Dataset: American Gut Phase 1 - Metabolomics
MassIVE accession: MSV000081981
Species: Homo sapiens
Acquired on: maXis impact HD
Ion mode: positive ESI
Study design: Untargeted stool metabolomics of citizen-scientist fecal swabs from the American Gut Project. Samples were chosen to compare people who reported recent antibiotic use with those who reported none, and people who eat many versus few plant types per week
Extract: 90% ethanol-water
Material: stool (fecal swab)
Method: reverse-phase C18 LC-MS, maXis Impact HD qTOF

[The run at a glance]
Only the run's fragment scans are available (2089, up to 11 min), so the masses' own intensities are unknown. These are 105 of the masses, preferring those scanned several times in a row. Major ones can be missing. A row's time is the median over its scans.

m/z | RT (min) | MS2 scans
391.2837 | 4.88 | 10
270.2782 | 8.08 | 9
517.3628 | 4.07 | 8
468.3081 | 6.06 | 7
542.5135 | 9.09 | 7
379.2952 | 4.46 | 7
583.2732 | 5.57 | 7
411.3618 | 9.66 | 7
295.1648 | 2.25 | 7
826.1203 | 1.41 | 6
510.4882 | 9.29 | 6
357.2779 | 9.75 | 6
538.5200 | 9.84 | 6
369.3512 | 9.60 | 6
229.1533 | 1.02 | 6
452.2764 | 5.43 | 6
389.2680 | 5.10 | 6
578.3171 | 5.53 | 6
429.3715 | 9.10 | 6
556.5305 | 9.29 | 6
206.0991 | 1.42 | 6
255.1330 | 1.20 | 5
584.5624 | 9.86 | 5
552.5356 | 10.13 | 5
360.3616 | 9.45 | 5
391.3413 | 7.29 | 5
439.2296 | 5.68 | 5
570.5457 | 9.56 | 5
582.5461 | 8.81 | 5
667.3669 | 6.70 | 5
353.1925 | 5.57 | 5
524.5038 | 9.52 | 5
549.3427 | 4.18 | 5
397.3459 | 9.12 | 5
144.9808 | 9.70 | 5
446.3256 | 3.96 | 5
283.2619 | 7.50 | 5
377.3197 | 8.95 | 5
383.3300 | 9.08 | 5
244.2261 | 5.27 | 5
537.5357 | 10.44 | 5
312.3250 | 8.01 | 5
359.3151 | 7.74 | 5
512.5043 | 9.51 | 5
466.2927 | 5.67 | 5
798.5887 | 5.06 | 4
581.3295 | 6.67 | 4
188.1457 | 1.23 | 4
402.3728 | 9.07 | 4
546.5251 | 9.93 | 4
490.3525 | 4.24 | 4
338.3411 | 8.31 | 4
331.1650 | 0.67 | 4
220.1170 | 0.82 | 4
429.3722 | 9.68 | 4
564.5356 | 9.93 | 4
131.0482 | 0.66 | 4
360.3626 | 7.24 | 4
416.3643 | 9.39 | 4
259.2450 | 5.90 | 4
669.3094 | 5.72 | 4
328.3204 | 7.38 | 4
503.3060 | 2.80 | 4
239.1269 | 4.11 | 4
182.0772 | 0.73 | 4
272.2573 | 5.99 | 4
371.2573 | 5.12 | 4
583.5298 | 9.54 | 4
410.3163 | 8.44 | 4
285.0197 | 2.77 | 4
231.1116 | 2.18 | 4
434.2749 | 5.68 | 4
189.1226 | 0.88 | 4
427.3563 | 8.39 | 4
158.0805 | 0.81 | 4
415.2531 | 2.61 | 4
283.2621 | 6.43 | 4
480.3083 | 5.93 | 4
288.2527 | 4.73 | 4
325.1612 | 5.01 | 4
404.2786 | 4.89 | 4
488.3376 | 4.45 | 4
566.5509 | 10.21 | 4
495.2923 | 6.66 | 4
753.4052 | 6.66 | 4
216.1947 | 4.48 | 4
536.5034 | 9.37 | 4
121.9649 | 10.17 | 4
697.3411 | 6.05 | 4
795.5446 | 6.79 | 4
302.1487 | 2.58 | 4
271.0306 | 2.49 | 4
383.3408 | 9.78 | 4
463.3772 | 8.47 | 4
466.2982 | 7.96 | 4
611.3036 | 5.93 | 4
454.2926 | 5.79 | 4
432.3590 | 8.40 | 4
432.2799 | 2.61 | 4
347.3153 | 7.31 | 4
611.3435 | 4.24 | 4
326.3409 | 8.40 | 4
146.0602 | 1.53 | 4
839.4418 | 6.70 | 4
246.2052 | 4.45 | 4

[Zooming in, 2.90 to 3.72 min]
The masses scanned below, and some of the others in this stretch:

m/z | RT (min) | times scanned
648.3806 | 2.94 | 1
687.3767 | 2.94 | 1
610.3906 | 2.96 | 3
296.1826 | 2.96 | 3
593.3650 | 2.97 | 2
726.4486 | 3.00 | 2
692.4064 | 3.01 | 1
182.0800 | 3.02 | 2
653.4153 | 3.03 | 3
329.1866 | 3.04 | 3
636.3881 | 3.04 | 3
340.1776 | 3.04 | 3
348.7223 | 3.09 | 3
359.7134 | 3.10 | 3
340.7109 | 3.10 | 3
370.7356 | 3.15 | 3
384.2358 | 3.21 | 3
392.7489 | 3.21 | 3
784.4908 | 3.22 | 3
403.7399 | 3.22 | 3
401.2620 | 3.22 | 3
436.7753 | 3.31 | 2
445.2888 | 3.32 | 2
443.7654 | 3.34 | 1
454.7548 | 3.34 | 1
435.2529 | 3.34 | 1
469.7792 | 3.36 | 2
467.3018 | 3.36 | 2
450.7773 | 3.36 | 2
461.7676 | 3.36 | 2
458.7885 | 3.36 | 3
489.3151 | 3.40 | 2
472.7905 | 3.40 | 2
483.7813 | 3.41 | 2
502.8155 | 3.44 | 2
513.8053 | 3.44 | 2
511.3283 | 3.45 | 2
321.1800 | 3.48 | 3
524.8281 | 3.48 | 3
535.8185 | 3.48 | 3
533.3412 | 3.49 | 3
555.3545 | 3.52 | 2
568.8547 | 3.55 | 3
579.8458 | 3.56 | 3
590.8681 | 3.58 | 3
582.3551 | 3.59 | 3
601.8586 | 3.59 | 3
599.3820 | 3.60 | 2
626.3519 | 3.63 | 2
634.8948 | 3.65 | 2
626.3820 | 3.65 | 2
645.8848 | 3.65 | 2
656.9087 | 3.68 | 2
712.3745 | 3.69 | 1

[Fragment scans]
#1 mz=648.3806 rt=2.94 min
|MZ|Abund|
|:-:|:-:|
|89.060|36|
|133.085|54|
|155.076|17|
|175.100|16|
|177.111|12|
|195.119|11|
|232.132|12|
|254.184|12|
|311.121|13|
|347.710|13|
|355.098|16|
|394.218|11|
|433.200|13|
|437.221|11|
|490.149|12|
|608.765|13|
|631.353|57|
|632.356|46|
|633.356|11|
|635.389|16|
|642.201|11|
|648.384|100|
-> Neutral losses: NH3 to 631.353. Fragments with one fitting formula: 89.060 C4H9O2+.

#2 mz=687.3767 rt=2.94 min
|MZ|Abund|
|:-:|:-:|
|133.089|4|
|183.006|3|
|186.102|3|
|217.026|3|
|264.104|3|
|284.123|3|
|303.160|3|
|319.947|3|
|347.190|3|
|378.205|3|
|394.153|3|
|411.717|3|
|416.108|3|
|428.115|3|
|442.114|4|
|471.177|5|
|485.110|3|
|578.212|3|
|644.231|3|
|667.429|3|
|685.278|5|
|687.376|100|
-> Ion formula probably C29H60NaO16+. Another ion of the same compound would help confirm this.

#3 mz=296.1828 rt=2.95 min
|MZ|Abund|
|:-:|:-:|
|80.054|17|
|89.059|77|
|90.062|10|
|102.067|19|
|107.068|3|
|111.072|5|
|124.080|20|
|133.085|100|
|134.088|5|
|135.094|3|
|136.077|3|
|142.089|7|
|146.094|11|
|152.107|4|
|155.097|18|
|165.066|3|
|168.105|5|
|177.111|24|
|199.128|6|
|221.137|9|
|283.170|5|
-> Fragments with one fitting formula: 89.059 C4H9O2+. Ranked ion formulas (unconfirmed): C16H26NO4+ 0.21.

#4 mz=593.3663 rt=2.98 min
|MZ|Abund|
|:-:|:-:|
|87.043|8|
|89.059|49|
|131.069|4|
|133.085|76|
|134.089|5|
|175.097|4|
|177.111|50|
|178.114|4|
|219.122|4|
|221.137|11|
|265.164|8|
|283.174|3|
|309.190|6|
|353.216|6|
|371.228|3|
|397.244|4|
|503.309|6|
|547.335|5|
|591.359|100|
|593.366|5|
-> Fragments with one fitting formula: 89.059 C4H9O2+, 87.043 C4H7O2+.

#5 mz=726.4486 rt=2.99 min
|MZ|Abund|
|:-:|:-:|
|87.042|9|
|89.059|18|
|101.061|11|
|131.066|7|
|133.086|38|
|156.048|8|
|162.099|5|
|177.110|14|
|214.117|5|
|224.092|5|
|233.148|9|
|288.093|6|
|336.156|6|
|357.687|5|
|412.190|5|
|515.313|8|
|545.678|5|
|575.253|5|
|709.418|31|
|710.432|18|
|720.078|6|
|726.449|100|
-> Ion formula probably C31H68NO17+. This scan alone may not settle the call.
Peaks:
89.059 C4H9O2+
133.086 C6H13O3+
156.048 C3H10NO6+
177.110 C8H17O4+
224.092 C11H14NO4+
288.093 C8H18NO10+
336.156 C21H22NO3+
709.418 C31H65O17+ (NH3 lost)
726.449 C31H68NO17+ (precursor)

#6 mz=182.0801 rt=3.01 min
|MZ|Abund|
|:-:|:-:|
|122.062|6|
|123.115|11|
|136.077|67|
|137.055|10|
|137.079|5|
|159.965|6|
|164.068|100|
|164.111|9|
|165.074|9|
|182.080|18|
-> Likely formula C9H11NO3 ([M+H]+, ion C9H12NO3+). This scan alone may not settle the call.
Peaks:
164.068 C9H10NO2+ (H2O lost)
182.080 C9H12NO3+ (precursor)

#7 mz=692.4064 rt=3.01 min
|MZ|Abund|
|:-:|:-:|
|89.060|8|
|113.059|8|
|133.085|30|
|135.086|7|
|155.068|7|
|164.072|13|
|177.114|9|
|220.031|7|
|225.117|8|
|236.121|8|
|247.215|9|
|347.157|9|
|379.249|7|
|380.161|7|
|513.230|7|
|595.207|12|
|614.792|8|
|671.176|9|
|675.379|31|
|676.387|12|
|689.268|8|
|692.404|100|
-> Composition C30H62NO16+; not identified further. This scan alone may not settle the call.

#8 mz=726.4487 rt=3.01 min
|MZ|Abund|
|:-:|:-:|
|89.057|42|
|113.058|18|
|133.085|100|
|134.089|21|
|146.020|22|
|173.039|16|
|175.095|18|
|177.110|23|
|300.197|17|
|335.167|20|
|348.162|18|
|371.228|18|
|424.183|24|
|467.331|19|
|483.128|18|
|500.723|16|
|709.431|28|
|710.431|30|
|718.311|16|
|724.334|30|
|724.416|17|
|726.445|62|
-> Ion formula probably C31H68NO17+. This scan alone may not settle the call.

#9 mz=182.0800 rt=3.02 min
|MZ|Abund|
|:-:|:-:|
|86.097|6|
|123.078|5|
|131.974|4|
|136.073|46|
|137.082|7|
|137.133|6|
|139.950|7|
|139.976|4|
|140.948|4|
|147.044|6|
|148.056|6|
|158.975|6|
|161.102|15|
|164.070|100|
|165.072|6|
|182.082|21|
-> Likely formula C9H11NO3 ([M+H]+, ion C9H12NO3+). This scan alone may not settle the call.
Peaks:
147.044 C9H7O2+ (H2O + NH3 lost)
164.070 C9H10NO2+ (H2O lost)
182.082 C9H12NO3+ (precursor)
Ranked candidates for C9H11NO3 [M+H]+:
Tyrosine, NC(Cc1ccc(O)cc1)C(=O)O: 0.12
other: 0.88

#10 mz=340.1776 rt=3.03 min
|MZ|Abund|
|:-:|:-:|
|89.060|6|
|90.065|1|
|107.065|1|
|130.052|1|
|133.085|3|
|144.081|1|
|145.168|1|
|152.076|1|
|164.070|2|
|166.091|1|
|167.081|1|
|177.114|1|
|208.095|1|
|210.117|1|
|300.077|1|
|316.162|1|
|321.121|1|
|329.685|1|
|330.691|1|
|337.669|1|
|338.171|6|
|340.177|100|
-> Fragments with one fitting formula: 145.168 C8H21N2+, 144.081 C10H10N+, 89.060 C4H9O2+.

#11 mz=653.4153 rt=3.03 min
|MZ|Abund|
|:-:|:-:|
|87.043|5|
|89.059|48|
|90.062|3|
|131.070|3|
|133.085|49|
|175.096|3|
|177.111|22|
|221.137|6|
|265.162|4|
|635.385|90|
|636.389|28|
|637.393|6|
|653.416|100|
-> Fragments with one fitting formula: 89.059 C4H9O2+, 87.043 C4H7O2+.

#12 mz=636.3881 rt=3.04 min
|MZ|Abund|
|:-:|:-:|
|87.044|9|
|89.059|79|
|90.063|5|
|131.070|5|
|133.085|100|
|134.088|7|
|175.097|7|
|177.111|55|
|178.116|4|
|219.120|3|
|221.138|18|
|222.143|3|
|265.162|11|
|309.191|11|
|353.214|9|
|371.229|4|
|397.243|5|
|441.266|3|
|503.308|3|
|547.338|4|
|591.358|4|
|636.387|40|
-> Fragments with one fitting formula: 89.059 C4H9O2+, 87.044 C4H7O2+.

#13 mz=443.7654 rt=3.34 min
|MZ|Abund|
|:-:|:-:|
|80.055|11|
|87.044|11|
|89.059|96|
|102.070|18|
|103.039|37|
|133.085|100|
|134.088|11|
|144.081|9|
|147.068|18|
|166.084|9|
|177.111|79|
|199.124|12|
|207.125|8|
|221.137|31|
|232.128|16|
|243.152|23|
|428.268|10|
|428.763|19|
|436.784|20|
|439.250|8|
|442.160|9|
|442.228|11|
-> Fragments with one fitting formula: 89.059 C4H9O2+, 87.044 C4H7O2+.

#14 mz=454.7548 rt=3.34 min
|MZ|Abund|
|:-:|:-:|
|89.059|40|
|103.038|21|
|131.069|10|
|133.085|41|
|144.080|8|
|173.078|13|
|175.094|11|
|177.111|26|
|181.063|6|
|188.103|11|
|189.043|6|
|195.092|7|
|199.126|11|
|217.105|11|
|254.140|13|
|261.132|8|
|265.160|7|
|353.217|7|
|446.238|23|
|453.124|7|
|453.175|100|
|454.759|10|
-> Fragments with one fitting formula: 144.080 C10H10N+, 103.038 C4H7O3+, 89.059 C4H9O2+.

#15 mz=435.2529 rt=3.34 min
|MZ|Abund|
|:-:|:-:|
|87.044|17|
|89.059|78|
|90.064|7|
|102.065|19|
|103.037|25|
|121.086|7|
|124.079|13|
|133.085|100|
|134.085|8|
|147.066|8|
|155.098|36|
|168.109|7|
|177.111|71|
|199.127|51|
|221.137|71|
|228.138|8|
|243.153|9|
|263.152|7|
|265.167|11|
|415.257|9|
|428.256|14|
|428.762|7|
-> Fragments with one fitting formula: 89.059 C4H9O2+, 87.044 C4H7O2+.

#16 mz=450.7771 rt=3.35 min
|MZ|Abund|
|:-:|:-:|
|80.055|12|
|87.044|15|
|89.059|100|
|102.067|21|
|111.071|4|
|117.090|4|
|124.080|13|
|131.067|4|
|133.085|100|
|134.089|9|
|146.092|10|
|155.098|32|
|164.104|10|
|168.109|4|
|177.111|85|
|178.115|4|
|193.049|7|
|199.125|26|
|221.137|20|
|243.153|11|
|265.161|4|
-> Fragments with one fitting formula: 89.059 C4H9O2+, 87.044 C4H7O2+.

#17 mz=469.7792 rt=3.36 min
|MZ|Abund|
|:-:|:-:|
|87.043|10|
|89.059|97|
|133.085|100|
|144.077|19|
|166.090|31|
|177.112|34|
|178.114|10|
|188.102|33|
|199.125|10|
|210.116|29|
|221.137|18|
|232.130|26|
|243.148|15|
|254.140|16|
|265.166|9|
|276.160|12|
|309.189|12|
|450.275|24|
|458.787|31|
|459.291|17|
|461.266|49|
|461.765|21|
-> Fragments with one fitting formula: 89.059 C4H9O2+, 87.043 C4H7O2+.

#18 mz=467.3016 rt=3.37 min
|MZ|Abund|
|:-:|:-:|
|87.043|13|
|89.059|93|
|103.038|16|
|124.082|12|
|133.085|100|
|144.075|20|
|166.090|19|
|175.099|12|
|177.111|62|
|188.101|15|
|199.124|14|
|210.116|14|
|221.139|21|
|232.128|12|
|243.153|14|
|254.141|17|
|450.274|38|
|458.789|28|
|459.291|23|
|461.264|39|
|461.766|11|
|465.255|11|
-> Ion formula probably C26H43O7+. This scan alone may not settle the call.

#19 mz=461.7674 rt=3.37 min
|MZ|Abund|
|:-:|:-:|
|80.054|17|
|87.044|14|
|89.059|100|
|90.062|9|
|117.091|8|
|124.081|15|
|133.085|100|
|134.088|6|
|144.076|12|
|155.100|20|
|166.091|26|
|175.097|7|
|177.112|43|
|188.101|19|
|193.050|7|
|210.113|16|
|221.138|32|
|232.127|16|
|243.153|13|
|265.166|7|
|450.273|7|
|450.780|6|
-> Fragments with one fitting formula: 89.059 C4H9O2+, 87.044 C4H7O2+.

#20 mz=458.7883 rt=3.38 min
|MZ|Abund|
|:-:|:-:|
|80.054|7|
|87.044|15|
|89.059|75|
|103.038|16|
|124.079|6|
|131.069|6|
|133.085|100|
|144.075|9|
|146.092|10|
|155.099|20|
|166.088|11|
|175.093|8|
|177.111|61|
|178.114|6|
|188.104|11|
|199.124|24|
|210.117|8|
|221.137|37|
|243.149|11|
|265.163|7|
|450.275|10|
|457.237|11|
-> Fragments with one fitting formula: 103.038 C4H7O3+, 89.059 C4H9O2+, 87.044 C4H7O2+.

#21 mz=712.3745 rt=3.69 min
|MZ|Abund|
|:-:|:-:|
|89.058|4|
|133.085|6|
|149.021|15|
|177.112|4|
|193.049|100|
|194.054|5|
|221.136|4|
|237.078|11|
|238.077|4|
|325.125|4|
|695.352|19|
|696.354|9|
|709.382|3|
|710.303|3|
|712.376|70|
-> Likely formula C32H54O16 ([M+NH4]+, ion C32H58NO16+).
Peaks:
89.058 C4H9O2+
133.085 C6H13O3+
193.049 C10H9O4+
221.136 C10H21O5+
712.376 C32H58NO16+ (precursor)

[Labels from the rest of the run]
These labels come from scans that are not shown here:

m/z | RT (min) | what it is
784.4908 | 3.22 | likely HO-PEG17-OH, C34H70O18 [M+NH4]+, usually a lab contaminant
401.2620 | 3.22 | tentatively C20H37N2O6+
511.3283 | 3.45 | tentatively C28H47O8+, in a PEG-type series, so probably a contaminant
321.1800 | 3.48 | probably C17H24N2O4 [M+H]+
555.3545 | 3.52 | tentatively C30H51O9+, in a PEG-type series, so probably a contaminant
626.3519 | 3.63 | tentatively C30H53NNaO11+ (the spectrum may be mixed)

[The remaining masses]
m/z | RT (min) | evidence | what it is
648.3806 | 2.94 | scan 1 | unknown
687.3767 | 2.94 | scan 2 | tentatively C29H60NaO16+
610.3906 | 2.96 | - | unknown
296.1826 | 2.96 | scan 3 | unknown
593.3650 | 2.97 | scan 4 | unknown
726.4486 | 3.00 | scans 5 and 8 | tentatively C31H68NO17+
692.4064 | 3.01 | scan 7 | probably C30H62NO16+
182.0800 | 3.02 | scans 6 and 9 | probably C9H11NO3 [M+H]+
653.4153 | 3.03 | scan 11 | unknown
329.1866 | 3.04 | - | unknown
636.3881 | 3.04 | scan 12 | unknown
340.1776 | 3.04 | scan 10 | unknown
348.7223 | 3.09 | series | likely a PEG-type polymer or detergent, in a series 44.026 Da apart in neutral mass
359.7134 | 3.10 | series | likely a PEG-type polymer or detergent, in a series 44.026 Da apart in neutral mass
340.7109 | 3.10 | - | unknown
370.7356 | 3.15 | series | likely a PEG-type polymer or detergent, in a series 44.026 Da apart in neutral mass
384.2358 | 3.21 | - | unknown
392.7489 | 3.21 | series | likely a PEG-type polymer or detergent, in a series 44.026 Da apart in neutral mass
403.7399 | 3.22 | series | likely a PEG-type polymer or detergent, in a series 44.026 Da apart in neutral mass
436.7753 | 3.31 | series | likely a PEG-type polymer or detergent, in a series 44.026 Da apart in neutral mass
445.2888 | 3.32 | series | likely a PEG-type polymer or detergent, in a series 44.026 Da apart in neutral mass
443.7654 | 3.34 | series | likely a PEG-type polymer or detergent, in a series 44.026 Da apart in neutral mass
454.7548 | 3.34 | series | likely a PEG-type polymer or detergent, in a series 44.026 Da apart in neutral mass
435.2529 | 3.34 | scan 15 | unknown
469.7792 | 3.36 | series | likely a PEG-type polymer or detergent, in a series 44.026 Da apart in neutral mass
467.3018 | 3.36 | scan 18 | tentatively C26H43O7+, in a PEG-type series, so probably a contaminant
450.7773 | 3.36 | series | likely a PEG-type polymer or detergent, in a series 44.026 Da apart in neutral mass
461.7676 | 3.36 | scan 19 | unknown
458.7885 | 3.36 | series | likely a PEG-type polymer or detergent, in a series 44.026 Da apart in neutral mass
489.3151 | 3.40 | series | likely a PEG-type polymer or detergent, in a series 44.026 Da apart in neutral mass
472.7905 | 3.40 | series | likely a PEG-type polymer or detergent, in a series 44.026 Da apart in neutral mass
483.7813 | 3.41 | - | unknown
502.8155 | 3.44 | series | likely a PEG-type polymer or detergent, in a series 44.026 Da apart in neutral mass
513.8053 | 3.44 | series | likely a PEG-type polymer or detergent, in a series 44.026 Da apart in neutral mass
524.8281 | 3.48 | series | likely a PEG-type polymer or detergent, in a series 44.026 Da apart in neutral mass
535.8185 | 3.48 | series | likely a PEG-type polymer or detergent, in a series 44.026 Da apart in neutral mass
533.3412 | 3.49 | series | likely a PEG-type polymer or detergent, in a series 44.026 Da apart in neutral mass
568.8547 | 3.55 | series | likely a PEG-type polymer or detergent, in a series 44.026 Da apart in neutral mass
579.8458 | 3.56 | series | likely a PEG-type polymer or detergent, in a series 44.026 Da apart in neutral mass
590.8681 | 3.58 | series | likely a PEG-type polymer or detergent, in a series 44.026 Da apart in neutral mass
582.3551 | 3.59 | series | likely a PEG-type polymer or detergent, in a series 44.026 Da apart in neutral mass
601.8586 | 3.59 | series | likely a PEG-type polymer or detergent, in a series 44.026 Da apart in neutral mass
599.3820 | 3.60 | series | likely a PEG-type polymer or detergent, in a series 44.026 Da apart in neutral mass
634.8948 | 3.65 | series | likely a PEG-type polymer or detergent, in a series 44.026 Da apart in neutral mass
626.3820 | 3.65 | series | likely a PEG-type polymer or detergent, in a series 44.026 Da apart in neutral mass
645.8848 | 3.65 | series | likely a PEG-type polymer or detergent, in a series 44.026 Da apart in neutral mass
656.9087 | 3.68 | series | likely a PEG-type polymer or detergent, in a series 44.026 Da apart in neutral mass
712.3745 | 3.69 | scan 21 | probably C32H54O16 [M+NH4]+